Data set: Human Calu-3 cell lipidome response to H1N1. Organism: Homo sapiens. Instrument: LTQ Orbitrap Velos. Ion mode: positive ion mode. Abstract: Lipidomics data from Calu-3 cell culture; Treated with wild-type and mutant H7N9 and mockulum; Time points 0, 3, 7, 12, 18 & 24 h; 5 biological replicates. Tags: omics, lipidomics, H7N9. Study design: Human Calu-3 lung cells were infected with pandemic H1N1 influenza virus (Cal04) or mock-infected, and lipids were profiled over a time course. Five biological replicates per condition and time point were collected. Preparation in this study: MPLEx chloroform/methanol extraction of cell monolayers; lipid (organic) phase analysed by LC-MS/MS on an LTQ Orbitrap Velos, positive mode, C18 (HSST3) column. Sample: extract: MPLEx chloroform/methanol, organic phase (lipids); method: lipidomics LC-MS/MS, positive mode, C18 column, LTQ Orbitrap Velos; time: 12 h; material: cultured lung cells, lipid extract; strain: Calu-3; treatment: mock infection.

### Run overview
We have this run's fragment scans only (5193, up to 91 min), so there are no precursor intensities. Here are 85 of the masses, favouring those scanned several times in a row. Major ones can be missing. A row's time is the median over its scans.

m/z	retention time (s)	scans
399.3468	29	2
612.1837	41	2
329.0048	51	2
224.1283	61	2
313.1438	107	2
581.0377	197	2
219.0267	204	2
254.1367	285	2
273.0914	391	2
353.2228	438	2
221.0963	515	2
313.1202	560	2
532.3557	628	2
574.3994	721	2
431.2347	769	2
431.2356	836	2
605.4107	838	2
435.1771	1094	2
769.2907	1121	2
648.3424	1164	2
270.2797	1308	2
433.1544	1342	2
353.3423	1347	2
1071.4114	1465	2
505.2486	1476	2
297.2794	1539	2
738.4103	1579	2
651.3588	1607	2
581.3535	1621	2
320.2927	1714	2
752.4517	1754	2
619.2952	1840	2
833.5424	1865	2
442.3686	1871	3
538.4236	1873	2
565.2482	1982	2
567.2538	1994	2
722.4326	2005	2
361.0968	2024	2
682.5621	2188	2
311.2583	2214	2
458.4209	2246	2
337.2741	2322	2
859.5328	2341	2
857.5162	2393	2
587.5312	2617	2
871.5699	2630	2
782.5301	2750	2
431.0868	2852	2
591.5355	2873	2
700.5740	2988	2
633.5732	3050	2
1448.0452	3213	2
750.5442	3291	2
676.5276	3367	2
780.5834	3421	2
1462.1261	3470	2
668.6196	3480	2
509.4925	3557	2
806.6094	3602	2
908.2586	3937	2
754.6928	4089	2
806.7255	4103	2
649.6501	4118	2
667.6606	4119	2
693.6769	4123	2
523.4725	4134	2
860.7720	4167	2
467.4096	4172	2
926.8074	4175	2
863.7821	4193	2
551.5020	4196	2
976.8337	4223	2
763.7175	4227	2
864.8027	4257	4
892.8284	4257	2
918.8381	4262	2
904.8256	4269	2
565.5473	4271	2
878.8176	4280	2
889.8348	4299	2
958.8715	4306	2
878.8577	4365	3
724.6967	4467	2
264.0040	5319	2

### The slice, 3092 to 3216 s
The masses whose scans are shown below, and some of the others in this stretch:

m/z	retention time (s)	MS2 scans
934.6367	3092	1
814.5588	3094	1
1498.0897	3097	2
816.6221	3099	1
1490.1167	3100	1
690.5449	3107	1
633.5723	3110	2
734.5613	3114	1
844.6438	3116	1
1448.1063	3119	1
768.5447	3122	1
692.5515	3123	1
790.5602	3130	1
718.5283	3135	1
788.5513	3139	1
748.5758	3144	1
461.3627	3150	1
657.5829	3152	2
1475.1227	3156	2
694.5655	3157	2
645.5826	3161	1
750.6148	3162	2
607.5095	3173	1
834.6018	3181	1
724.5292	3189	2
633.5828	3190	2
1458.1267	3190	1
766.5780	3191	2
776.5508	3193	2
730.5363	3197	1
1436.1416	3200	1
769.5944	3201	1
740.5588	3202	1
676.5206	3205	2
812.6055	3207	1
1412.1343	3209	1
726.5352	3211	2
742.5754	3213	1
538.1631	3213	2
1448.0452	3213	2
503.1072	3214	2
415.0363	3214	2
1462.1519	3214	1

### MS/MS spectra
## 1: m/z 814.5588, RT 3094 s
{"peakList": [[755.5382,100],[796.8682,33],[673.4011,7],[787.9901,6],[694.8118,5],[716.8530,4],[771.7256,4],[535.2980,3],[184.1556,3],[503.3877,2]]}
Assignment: Ion formula probably C42H82NNaO10P+. This ion alone may not settle the call.

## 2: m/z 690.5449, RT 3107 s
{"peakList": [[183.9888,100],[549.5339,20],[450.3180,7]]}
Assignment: Ion formula probably C38H77NO7P+. This scan alone may not settle the call.

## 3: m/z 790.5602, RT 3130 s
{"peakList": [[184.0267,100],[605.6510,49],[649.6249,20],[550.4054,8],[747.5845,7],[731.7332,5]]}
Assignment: Ion formula probably C42H81NO10P+. This scan alone may not settle the call.

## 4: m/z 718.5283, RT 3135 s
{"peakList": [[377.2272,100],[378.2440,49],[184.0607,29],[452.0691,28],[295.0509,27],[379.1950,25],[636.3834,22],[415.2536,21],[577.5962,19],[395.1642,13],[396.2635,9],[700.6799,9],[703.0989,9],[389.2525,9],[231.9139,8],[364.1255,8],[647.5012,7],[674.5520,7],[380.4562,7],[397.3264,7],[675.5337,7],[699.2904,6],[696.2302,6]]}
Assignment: Ranked ion formulas (unconfirmed): C39H78NO6P2+, score 0.09. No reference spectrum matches.

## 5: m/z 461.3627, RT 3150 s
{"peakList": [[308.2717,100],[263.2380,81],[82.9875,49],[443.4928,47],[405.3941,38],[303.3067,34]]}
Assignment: Ion formula probably C29H49O4+. Confidence 0.77.
Candidates for C29H48O4 [M+H]+, with the chance of each: Lexacalcitol, C=C1C(=CC=C2CCCC3(C)C2CCC3C(C)OCCCC(O)(CC)CC)CC(O)CC1O (0.15) | none of these (0.85)
Annotated peaks: 263.2380 C18H31O+

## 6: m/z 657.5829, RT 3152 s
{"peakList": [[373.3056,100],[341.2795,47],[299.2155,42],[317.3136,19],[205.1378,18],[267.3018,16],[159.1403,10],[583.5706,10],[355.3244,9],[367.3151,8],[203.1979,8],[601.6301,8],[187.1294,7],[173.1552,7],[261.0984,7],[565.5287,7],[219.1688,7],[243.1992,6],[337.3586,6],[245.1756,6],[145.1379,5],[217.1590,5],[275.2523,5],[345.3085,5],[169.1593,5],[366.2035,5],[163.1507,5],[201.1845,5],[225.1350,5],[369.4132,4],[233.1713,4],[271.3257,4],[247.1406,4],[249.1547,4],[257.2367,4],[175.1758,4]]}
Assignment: Composition C43H77O4+; not identified further. This scan alone may not settle the call.

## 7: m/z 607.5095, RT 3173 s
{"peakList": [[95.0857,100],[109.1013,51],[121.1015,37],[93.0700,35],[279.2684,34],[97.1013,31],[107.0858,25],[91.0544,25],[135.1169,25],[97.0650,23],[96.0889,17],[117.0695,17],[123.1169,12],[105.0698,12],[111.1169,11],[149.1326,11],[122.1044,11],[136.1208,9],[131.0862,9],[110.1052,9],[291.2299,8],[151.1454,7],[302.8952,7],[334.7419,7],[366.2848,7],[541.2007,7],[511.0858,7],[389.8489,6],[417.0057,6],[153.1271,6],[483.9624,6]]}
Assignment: Ion formula probably C41H67O3+.
Annotated peaks: 91.0544 C7H7+ | 93.0700 C7H9+ | 95.0857 C7H11+ | 97.0650 C6H9O+ | 97.1013 C7H13+ | 105.0698 C8H9+ | 107.0858 C8H11+ | 109.1013 C8H13+ | 111.1169 C8H15+ | 117.0695 C9H9+ | 121.1015 C9H13+ | 123.1169 C9H15+ | 131.0862 C10H11+ | 135.1169 C10H15+ | 149.1326 C11H17+ | 153.1271 C10H17O+ | 279.2684 C19H35O+

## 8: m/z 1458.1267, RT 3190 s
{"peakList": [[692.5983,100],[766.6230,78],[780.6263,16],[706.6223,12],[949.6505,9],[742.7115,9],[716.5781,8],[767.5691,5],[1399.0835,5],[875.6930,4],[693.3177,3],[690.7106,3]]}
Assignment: Ion formula probably C80H160N2NaO14P2+. This ion alone may not settle the call. Much of the strong signal is not assigned to this ion.

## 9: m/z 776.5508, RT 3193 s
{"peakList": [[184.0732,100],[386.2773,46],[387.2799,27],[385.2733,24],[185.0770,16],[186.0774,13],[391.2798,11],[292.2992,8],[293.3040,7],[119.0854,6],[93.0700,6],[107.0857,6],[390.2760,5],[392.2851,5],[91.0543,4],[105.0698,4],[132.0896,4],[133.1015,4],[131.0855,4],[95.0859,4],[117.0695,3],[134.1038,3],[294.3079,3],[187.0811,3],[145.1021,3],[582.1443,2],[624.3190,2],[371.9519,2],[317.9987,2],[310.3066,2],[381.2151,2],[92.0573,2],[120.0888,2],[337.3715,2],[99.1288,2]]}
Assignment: Ion formula probably C45H77NO7P+. What was isolated is the M+2 isotope of that ion. Confidence 0.51.

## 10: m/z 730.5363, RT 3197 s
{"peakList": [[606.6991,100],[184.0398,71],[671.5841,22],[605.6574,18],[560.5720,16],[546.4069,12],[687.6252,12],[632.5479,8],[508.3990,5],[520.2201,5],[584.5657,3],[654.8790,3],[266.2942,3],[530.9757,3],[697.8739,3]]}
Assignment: Composition C40H77NO8P+; not identified further. This scan alone may not settle the call.

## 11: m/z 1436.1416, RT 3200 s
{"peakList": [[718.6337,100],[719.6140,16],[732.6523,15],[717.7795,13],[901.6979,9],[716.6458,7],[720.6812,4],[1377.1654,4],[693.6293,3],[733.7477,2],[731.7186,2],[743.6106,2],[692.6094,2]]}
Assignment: Ion formula probably C80H161N2O14P2+. This ion alone may not settle the call. Much of the strong signal is not assigned to this ion.

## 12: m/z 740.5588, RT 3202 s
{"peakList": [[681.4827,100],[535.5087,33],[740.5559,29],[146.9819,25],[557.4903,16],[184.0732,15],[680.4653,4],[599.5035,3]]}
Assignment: Tentatively the lipid PC O-32:1 (C40H80NO7P, [M+Na]+). Confidence 0.55.
Annotated peaks: 146.9819 C2H5NaO4P+ | 681.4827 C37H71NaO7P+ (loss of C3H9N) | 740.5559 precursor

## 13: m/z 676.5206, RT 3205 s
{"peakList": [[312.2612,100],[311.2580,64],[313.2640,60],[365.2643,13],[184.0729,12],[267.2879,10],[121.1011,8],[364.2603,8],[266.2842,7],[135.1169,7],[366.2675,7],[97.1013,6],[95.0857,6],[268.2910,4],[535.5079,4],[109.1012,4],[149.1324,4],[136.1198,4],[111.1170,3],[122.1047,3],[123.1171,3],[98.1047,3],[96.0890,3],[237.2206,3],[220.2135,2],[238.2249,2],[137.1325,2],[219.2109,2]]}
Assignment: Low-mass fragments fit 135.1169 C10H15+, 121.1011 C9H13+, 97.1013 C7H13+, 95.0857 C7H11+. No confident formula. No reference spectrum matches.

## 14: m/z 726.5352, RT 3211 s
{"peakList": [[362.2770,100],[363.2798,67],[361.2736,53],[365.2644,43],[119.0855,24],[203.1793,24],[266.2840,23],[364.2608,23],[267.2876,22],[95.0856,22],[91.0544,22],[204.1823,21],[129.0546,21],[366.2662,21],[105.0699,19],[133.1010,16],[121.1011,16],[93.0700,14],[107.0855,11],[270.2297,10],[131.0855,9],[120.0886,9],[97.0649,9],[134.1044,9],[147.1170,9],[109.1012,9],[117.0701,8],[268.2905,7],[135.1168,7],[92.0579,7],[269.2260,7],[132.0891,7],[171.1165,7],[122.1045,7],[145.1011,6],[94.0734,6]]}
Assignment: Ion formula probably C41H75NO7P+. What was isolated is the M+2 isotope of that ion. Confidence 0.69.

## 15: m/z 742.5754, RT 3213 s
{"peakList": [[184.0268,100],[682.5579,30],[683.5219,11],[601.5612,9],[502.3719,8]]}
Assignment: Ion formula probably C42H81NO7P+. This scan alone may not settle the call.

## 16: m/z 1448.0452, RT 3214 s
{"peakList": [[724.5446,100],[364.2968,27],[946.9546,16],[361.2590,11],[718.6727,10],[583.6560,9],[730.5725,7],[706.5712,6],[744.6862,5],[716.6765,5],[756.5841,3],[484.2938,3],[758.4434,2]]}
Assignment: Ion formula probably C82H149N2O14P2+. This ion alone may not settle the call. Much of the strong signal is not assigned to this ion.

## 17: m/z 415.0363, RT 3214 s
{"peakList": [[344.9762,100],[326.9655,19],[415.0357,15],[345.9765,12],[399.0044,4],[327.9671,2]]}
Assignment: Likely inorganic or metal-containing ion. Confidence 0.80.

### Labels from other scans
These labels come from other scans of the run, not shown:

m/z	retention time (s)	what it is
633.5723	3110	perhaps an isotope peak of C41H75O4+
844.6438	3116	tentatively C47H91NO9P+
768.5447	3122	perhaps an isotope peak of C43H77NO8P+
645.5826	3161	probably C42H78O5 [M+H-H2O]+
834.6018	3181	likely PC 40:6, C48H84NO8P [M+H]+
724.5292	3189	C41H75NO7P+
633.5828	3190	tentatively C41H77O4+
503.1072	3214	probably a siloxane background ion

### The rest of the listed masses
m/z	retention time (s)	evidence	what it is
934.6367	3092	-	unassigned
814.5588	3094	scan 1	tentatively C42H82NNaO10P+
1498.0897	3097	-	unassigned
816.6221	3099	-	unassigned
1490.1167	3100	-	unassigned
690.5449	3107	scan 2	tentatively C38H77NO7P+
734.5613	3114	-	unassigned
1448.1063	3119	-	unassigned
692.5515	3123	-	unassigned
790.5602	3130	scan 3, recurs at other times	tentatively C42H81NO10P+ (perhaps background, or a peak's tail)
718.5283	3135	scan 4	unassigned
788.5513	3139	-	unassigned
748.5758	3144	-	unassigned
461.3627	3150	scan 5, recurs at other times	tentatively C29H49O4+ (perhaps background, or a peak's tail)
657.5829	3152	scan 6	probably C43H77O4+
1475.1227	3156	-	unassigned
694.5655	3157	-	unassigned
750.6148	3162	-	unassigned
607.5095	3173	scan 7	tentatively C41H67O3+
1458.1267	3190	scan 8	tentatively C80H160N2NaO14P2+ (the spectrum may be mixed)
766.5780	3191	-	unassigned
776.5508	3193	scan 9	perhaps an isotope peak of C45H77NO7P+
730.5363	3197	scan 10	probably C40H77NO8P+
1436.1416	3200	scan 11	tentatively C80H161N2O14P2+ (the spectrum may be mixed)
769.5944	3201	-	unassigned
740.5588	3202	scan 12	tentatively PC O-32:1, C40H80NO7P [M+Na]+
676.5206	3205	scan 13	unassigned
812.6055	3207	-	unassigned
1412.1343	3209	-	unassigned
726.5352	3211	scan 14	perhaps an isotope peak of C41H75NO7P+
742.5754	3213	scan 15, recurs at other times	tentatively C42H81NO7P+ (perhaps background, or a peak's tail)
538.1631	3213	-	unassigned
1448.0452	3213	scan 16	tentatively C82H149N2O14P2+ (the spectrum may be mixed)
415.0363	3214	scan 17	probably an inorganic or metal-containing ion
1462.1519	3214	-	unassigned